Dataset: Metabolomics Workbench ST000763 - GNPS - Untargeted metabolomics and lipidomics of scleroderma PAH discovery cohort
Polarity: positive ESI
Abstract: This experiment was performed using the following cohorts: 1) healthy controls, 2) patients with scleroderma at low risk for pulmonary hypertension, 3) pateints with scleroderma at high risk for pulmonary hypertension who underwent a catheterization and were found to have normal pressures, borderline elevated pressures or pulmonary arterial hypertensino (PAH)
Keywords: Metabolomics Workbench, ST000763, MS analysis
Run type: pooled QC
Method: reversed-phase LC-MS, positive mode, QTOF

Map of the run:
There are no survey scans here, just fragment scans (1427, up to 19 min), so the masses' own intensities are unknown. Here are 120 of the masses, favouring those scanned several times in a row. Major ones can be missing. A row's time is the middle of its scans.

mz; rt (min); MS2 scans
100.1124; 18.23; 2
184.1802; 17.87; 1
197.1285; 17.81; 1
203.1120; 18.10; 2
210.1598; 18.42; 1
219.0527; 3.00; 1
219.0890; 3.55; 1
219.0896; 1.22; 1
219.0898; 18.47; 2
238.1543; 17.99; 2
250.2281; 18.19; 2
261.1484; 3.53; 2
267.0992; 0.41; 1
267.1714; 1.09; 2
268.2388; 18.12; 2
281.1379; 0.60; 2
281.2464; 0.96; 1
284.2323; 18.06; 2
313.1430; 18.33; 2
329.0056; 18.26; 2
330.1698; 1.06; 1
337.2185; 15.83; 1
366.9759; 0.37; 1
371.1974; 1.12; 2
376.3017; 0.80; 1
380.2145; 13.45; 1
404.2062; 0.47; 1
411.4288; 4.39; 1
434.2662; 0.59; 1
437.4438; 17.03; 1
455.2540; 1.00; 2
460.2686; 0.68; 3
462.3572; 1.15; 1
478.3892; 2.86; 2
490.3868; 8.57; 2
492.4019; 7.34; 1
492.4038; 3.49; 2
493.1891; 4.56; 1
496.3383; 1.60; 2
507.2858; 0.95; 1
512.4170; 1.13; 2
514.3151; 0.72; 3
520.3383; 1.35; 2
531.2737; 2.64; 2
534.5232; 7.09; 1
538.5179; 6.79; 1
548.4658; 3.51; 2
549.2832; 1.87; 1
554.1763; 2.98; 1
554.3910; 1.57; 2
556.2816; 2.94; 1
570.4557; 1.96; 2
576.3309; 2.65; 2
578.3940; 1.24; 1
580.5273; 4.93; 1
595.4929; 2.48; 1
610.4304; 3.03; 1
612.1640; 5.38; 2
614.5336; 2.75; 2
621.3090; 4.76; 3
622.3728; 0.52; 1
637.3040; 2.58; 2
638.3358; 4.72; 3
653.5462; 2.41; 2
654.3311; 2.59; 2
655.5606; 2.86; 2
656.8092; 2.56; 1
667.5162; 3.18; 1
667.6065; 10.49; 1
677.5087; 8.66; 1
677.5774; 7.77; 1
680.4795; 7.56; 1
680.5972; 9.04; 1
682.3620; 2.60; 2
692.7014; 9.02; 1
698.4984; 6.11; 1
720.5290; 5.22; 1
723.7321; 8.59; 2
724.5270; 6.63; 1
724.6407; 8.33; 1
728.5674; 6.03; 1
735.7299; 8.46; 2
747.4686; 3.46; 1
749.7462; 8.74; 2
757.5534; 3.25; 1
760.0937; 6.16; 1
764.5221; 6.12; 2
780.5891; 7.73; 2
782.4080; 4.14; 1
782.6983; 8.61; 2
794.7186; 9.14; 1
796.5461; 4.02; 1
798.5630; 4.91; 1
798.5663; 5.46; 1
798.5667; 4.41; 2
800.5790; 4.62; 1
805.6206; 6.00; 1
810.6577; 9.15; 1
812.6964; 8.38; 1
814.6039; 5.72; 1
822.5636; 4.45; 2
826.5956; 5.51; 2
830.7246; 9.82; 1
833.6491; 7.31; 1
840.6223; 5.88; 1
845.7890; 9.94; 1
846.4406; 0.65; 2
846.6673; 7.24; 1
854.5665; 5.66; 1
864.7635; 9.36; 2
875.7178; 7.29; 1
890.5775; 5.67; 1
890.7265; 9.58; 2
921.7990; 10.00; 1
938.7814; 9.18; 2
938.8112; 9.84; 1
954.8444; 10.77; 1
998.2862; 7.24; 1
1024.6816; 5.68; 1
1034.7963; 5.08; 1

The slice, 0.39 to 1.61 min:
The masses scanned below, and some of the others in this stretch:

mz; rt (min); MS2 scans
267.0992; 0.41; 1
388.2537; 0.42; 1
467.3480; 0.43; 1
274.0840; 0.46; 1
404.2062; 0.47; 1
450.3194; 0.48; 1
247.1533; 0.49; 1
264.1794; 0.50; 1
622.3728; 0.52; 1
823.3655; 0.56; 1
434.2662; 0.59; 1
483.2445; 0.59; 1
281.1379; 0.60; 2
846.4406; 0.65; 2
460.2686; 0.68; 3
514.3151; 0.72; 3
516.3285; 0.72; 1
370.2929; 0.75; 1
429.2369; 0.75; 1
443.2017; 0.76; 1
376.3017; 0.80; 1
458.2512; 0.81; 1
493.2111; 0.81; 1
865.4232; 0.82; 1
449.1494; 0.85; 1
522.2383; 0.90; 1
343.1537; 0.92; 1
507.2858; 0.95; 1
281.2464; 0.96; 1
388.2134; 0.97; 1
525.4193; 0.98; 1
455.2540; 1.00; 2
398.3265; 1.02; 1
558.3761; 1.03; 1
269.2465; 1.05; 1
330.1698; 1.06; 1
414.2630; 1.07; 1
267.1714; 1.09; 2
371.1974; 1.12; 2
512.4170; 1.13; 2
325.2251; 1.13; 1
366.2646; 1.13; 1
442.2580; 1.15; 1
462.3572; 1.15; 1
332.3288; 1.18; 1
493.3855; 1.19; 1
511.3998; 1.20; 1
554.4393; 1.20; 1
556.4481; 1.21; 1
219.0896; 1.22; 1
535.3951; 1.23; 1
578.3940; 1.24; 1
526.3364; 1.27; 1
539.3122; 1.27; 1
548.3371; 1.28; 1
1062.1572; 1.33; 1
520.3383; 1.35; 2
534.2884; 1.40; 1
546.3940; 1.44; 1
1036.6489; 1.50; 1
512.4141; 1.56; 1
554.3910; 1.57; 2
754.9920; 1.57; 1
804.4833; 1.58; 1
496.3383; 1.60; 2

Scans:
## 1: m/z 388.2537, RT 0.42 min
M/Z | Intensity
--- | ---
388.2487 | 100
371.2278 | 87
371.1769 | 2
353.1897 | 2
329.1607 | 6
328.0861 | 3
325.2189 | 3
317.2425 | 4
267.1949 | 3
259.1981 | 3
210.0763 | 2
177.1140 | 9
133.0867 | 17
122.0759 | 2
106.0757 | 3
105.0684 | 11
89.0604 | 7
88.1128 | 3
Precursor loses NH3 to 371.2278. Low-mass fragments fit 133.0867 C6H13O3+, 89.0604 C4H9O2+. Candidate ion formulas, none certain: C20H38NO4S+ 0.13. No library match.

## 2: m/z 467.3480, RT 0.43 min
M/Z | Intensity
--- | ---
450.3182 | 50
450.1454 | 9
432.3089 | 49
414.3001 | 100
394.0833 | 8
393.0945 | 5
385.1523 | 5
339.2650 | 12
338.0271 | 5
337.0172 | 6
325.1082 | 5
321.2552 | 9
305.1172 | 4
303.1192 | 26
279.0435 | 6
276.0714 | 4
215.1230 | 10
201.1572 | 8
Tentatively glycodeoxycholic acid, CC(CCC(=O)NCC(=O)O)C1CCC2C3CCC4CC(O)CCC4(C)C3CC(O)C12C (C26H43NO5, [M+NH4]+). Estimated probability 0.58. Class: Steroids and steroid derivatives.
Candidates for C26H43NO5 [M+NH4]+, with the chance of each: glycodeoxycholic acid, CC(CCC(=O)NCC(=O)O)C1CCC2C3CCC4CC(O)CCC4(C)C3CC(O)C12C: 0.58 | Glycohyodeoxycholic acid, CC(CCC(=O)NCC(=O)O)C1CCC2C3CC(O)C4CC(O)CCC4(C)C3CCC12C: 0.07 | Glycoursodeoxycholic acid, CC(CCC(=O)NCC(=O)O)C1CCC2C3C(O)CC4CC(O)CCC4(C)C3CCC12C: 0.03 | something else: 0.32
Peak assignments: 321.2552: C19H33N2O2+ | 339.2650: C19H35N2O3+ | 414.3001: C26H40NO3+ (2 H2O + NH3 lost) | 432.3089: C26H42NO4+ (H2O + NH3 lost)

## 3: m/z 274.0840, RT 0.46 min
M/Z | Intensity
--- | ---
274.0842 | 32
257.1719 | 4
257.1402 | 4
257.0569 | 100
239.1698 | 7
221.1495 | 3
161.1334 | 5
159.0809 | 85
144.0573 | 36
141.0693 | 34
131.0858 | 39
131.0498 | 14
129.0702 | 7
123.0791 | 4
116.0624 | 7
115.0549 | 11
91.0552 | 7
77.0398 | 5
Tentative composition C11H17NO5P+. Estimated probability 0.63.
Peak assignments: 77.0398: C6H5+ | 91.0552: C7H7+ | 115.0549: C9H7+ | 129.0702: C10H9+ | 131.0498: C9H7O+ | 131.0858: C10H11+ | 141.0693: C11H9+ | 257.0569: C11H14O5P+ (NH3 lost) | 274.0842: C11H17NO5P+ (precursor)

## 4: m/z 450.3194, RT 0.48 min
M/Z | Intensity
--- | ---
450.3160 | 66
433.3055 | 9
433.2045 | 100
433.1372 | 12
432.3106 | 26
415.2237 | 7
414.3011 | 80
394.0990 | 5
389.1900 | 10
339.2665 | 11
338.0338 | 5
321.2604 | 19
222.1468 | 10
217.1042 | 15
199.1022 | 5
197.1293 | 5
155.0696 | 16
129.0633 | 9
Appears at about the same time as scan 2, and the two masses fit one molecule, C26H43NO5, as [M+NH4]+ there and [M+H]+ here. Going by this scan only: Precursor loses H2O to 432.3106, 2 H2O to 414.3011. No formula scored well. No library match.

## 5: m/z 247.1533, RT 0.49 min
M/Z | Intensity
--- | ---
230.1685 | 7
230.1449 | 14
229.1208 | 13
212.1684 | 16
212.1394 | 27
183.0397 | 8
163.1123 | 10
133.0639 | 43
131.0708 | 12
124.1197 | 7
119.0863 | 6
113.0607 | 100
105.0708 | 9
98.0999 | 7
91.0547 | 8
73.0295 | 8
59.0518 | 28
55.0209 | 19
Low-mass fragments fit 119.0863 C9H11+, 113.0607 C6H9O2+, 105.0708 C8H9+, 91.0547 C7H7+, 73.0295 C3H5O2+. No formula scored well. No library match.

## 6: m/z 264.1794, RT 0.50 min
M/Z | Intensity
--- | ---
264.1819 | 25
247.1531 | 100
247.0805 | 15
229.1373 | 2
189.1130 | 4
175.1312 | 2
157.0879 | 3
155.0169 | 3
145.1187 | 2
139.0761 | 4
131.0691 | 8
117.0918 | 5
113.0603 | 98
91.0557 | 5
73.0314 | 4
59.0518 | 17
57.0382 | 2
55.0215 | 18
Tentative composition C12H26NO5+. Estimated probability 0.76.
Peak assignments: 113.0603: C6H9O2+ | 117.0918: C6H13O2+ | 139.0761: C8H11O2+ | 189.1130: C9H17O4+ (C3H9NO lost) | 247.1531: C12H23O5+ (NH3 lost) | 264.1819: C12H26NO5+ (precursor)

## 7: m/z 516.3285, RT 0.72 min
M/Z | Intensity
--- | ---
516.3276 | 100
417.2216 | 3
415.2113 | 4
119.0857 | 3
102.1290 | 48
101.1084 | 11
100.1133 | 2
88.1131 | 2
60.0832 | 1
Low-mass fragments fit 119.0857 C9H11+, 102.1290 C6H16N+, 101.1084 C5H13N2+. No formula scored well. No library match.

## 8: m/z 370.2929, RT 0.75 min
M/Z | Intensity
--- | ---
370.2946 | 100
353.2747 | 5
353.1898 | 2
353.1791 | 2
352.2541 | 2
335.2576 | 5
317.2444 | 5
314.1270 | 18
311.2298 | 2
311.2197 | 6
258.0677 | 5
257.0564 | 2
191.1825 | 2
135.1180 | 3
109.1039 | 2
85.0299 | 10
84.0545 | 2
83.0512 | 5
Tentative composition C21H40NO4+. The call may need more than this one scan.

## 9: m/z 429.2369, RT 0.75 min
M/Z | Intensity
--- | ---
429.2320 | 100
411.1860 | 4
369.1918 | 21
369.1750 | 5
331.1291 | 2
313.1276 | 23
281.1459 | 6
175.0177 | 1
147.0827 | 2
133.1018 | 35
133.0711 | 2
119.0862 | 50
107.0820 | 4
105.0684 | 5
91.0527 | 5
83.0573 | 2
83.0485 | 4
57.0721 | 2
Low-mass fragments fit 133.1018 C10H13+, 119.0862 C9H11+. No formula scored well. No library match.

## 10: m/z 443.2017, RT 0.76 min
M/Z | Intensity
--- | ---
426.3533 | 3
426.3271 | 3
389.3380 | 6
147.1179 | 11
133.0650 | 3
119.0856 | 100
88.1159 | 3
Low-mass fragments fit 147.1179 C11H15+, 119.0856 C9H11+. Candidate ion formulas, none certain: C32H27O2+ 0.12; C20H31N2O9+ 0.12. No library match.

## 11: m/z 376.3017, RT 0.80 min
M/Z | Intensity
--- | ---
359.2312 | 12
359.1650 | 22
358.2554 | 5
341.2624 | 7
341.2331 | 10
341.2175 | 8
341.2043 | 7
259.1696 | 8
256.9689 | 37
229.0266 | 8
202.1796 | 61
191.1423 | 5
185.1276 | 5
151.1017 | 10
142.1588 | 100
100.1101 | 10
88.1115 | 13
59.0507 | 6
Low-mass fragments fit 142.1588 C9H20N+, 88.1115 C5H14N+. No formula scored well. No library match.

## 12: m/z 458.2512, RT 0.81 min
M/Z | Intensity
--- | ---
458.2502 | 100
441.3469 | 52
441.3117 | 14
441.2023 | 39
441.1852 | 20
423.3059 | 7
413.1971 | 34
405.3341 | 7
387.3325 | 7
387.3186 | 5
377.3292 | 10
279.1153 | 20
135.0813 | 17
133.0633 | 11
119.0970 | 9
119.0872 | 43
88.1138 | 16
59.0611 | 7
Low-mass fragments fit 135.0813 C9H11O+, 59.0611 C2H7N2+. No formula scored well. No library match.

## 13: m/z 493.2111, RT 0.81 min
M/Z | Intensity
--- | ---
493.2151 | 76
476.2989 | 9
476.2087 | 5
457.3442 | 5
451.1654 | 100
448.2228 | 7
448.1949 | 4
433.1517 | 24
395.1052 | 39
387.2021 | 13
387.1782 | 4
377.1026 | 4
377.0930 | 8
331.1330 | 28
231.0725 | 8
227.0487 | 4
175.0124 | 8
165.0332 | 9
Tentative composition C22H39O8P2+. This ion alone may not settle the call. Estimated probability 0.61.
Peak assignments: 377.0930: C15H23O7P2+ | 395.1052: C15H25O8P2+ (C7H14 lost) | 451.1654: C19H33O8P2+ (C3H6 lost) | 493.2151: C22H39O8P2+ (precursor)

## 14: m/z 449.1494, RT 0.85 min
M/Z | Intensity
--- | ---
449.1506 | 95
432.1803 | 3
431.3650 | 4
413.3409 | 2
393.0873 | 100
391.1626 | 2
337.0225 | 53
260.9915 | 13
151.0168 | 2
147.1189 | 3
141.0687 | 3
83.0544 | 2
Tentative composition C19H31O8P2+. This scan alone may not settle the call. Estimated probability 0.69.
Candidates for C19H30O8P2 [M+H]+, with the chance of each: CC(C)(C)c1ccc(OP2(=O)OCC3(COP(=O)(O)OC3)CO2)c(C(C)(C)C)c1: 0.32 | something else: 0.68
Peak assignments: 260.9915: C5H11O8P2+ | 337.0225: C11H15O8P2+ | 393.0873: C15H23O8P2+ (C4H8 lost) | 449.1506: C19H31O8P2+ (precursor)

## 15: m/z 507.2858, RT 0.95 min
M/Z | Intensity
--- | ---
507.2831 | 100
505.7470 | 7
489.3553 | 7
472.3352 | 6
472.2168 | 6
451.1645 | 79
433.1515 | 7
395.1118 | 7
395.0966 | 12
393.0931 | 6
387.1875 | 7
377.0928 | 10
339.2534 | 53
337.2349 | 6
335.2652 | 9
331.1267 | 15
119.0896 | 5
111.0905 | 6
No formula scored well. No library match.

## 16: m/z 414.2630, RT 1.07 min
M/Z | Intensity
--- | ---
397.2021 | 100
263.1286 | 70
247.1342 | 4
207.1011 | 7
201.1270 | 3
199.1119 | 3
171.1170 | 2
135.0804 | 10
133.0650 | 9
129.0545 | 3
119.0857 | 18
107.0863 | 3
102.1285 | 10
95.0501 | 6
Low-mass fragments fit 119.0857 C9H11+, 102.1285 C6H16N+, 95.0501 C6H7O+. No formula scored well. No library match.

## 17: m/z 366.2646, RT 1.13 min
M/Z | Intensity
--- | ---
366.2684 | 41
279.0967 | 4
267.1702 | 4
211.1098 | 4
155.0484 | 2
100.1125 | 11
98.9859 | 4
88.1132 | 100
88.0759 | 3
Tentative composition C21H36NO4+. Estimated probability 0.85.
Candidates for C21H35NO4 [M+H]+, with the chance of each: CCCCCCCCCCCCNC(Cc1ccc(O)c(O)c1)C(=O)O: 0.07 | something else: 0.93
Peak assignments: 88.1132: C5H14N+ | 100.1125: C6H14N+ | 366.2684: C21H36NO4+ (precursor)

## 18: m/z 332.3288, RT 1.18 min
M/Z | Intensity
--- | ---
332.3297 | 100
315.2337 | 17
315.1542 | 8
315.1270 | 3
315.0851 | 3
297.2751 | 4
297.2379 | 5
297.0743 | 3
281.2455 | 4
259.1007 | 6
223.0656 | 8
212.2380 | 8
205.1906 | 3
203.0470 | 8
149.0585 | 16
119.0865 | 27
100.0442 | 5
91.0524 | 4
Tentative composition C23H42N+. This scan alone may not settle the call.

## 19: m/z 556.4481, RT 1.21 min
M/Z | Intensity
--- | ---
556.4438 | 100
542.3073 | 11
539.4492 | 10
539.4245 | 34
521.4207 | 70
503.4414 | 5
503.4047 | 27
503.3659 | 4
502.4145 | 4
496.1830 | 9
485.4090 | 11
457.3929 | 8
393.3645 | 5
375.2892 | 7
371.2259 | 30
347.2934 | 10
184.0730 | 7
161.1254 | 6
Precursor loses NH3 to 539.4245. No formula scored well. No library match.

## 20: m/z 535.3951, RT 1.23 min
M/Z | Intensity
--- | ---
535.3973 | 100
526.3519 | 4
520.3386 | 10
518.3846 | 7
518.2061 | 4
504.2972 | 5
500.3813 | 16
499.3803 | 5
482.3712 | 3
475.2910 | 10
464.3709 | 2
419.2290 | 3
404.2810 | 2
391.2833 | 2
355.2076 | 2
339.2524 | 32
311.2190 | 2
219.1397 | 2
Tentative composition C30H56NaO6+. This ion alone may not settle the call. Estimated probability 0.76.
Peak assignments: 219.1397: C14H19O2+ | 311.2190: C16H32NaO4+ | 355.2076: C17H32NaO6+ | 391.2833: C22H40NaO4+ | 535.3973: C30H56NaO6+ (precursor)

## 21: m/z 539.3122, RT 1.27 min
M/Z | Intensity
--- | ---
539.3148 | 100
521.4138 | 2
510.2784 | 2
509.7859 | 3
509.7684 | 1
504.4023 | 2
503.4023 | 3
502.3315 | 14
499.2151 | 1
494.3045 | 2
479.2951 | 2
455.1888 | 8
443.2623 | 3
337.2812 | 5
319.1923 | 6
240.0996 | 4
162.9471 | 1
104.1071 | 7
Precursor loses C2H4O2 to 479.2951. Low-mass fragments fit 104.1071 C5H14NO+. No formula scored well. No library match.

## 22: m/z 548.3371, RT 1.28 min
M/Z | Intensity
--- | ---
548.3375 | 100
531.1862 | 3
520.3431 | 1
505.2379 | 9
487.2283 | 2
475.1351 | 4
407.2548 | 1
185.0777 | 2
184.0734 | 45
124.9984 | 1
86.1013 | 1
Tentative composition C27H51NO8P+. Estimated probability 0.82.
Peak assignments: 184.0734: C5H15NO4P+ | 548.3375: C27H51NO8P+ (precursor)

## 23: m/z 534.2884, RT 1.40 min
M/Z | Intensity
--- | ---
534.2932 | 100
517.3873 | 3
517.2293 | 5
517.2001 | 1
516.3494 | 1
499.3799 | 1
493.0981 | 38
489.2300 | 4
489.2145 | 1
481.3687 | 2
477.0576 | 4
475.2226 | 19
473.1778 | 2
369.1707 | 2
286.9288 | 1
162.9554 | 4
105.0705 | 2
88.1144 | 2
Precursor loses C2H7N to 489.2300. Low-mass fragments fit 105.0705 C8H9+. No formula scored well. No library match.

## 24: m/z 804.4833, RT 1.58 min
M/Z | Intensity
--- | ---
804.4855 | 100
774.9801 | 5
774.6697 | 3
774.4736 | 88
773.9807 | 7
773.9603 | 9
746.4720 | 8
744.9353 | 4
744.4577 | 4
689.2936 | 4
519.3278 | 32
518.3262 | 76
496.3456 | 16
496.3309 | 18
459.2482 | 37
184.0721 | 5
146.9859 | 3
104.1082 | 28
Precursor loses CH2O to 774.4736. Low-mass fragments fit 104.1082 C5H14NO+. No formula scored well. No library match.

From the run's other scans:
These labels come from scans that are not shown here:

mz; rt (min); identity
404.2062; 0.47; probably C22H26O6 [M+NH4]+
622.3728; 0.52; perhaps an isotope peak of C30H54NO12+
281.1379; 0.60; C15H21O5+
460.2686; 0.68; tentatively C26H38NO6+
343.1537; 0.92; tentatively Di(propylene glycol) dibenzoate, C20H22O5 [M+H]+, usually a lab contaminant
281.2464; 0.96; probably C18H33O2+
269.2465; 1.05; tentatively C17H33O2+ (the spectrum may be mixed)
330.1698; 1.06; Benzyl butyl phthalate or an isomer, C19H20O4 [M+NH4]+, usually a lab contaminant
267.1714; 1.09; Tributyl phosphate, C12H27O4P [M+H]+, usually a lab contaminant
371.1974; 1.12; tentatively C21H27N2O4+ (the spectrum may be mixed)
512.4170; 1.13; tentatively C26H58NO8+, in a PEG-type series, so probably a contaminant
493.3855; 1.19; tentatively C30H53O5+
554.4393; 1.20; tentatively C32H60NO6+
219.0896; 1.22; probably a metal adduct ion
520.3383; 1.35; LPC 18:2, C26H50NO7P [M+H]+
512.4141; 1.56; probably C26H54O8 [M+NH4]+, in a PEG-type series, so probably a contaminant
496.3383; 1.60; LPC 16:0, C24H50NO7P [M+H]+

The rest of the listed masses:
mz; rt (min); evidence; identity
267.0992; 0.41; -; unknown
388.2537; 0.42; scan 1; unknown
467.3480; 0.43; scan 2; tentatively glycodeoxycholic acid, C26H43NO5 [M+NH4]+
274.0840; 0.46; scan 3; tentatively C11H17NO5P+
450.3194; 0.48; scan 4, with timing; probably [M+H]+ of the molecule that gives 467.3480 (tentatively glycodeoxycholic acid)
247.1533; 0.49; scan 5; unknown
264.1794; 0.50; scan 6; tentatively C12H26NO5+
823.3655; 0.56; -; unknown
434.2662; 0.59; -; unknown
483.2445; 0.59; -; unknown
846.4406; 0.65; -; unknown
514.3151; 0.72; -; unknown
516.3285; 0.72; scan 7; unknown
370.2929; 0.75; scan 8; tentatively C21H40NO4+
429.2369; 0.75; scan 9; unknown
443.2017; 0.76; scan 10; unknown
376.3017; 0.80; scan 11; unknown
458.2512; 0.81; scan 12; unknown
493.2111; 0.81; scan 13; tentatively C22H39O8P2+
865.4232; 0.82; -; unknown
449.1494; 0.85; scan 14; tentatively C19H31O8P2+
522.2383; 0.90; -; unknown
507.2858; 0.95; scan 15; unknown
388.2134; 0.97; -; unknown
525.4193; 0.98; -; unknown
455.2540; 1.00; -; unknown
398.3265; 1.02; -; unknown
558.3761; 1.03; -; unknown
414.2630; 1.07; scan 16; unknown
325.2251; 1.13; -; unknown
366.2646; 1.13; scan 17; tentatively C21H36NO4+
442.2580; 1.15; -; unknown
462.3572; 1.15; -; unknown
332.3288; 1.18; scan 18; tentatively C23H42N+
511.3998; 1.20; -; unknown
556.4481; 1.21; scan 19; unknown
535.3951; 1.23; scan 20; tentatively C30H56NaO6+
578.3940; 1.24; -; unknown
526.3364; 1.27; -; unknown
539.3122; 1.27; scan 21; unknown
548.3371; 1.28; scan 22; tentatively C27H51NO8P+
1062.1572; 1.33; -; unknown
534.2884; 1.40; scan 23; unknown
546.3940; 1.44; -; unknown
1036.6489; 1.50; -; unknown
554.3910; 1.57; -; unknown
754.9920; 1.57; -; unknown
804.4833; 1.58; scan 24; unknown

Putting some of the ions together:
- At 0.43 min, 2 masses probably come from one molecule, tentatively glycodeoxycholic acid (C26H43NO5): 467.3480 [M+NH4]+ and 450.3194 [M+H]+.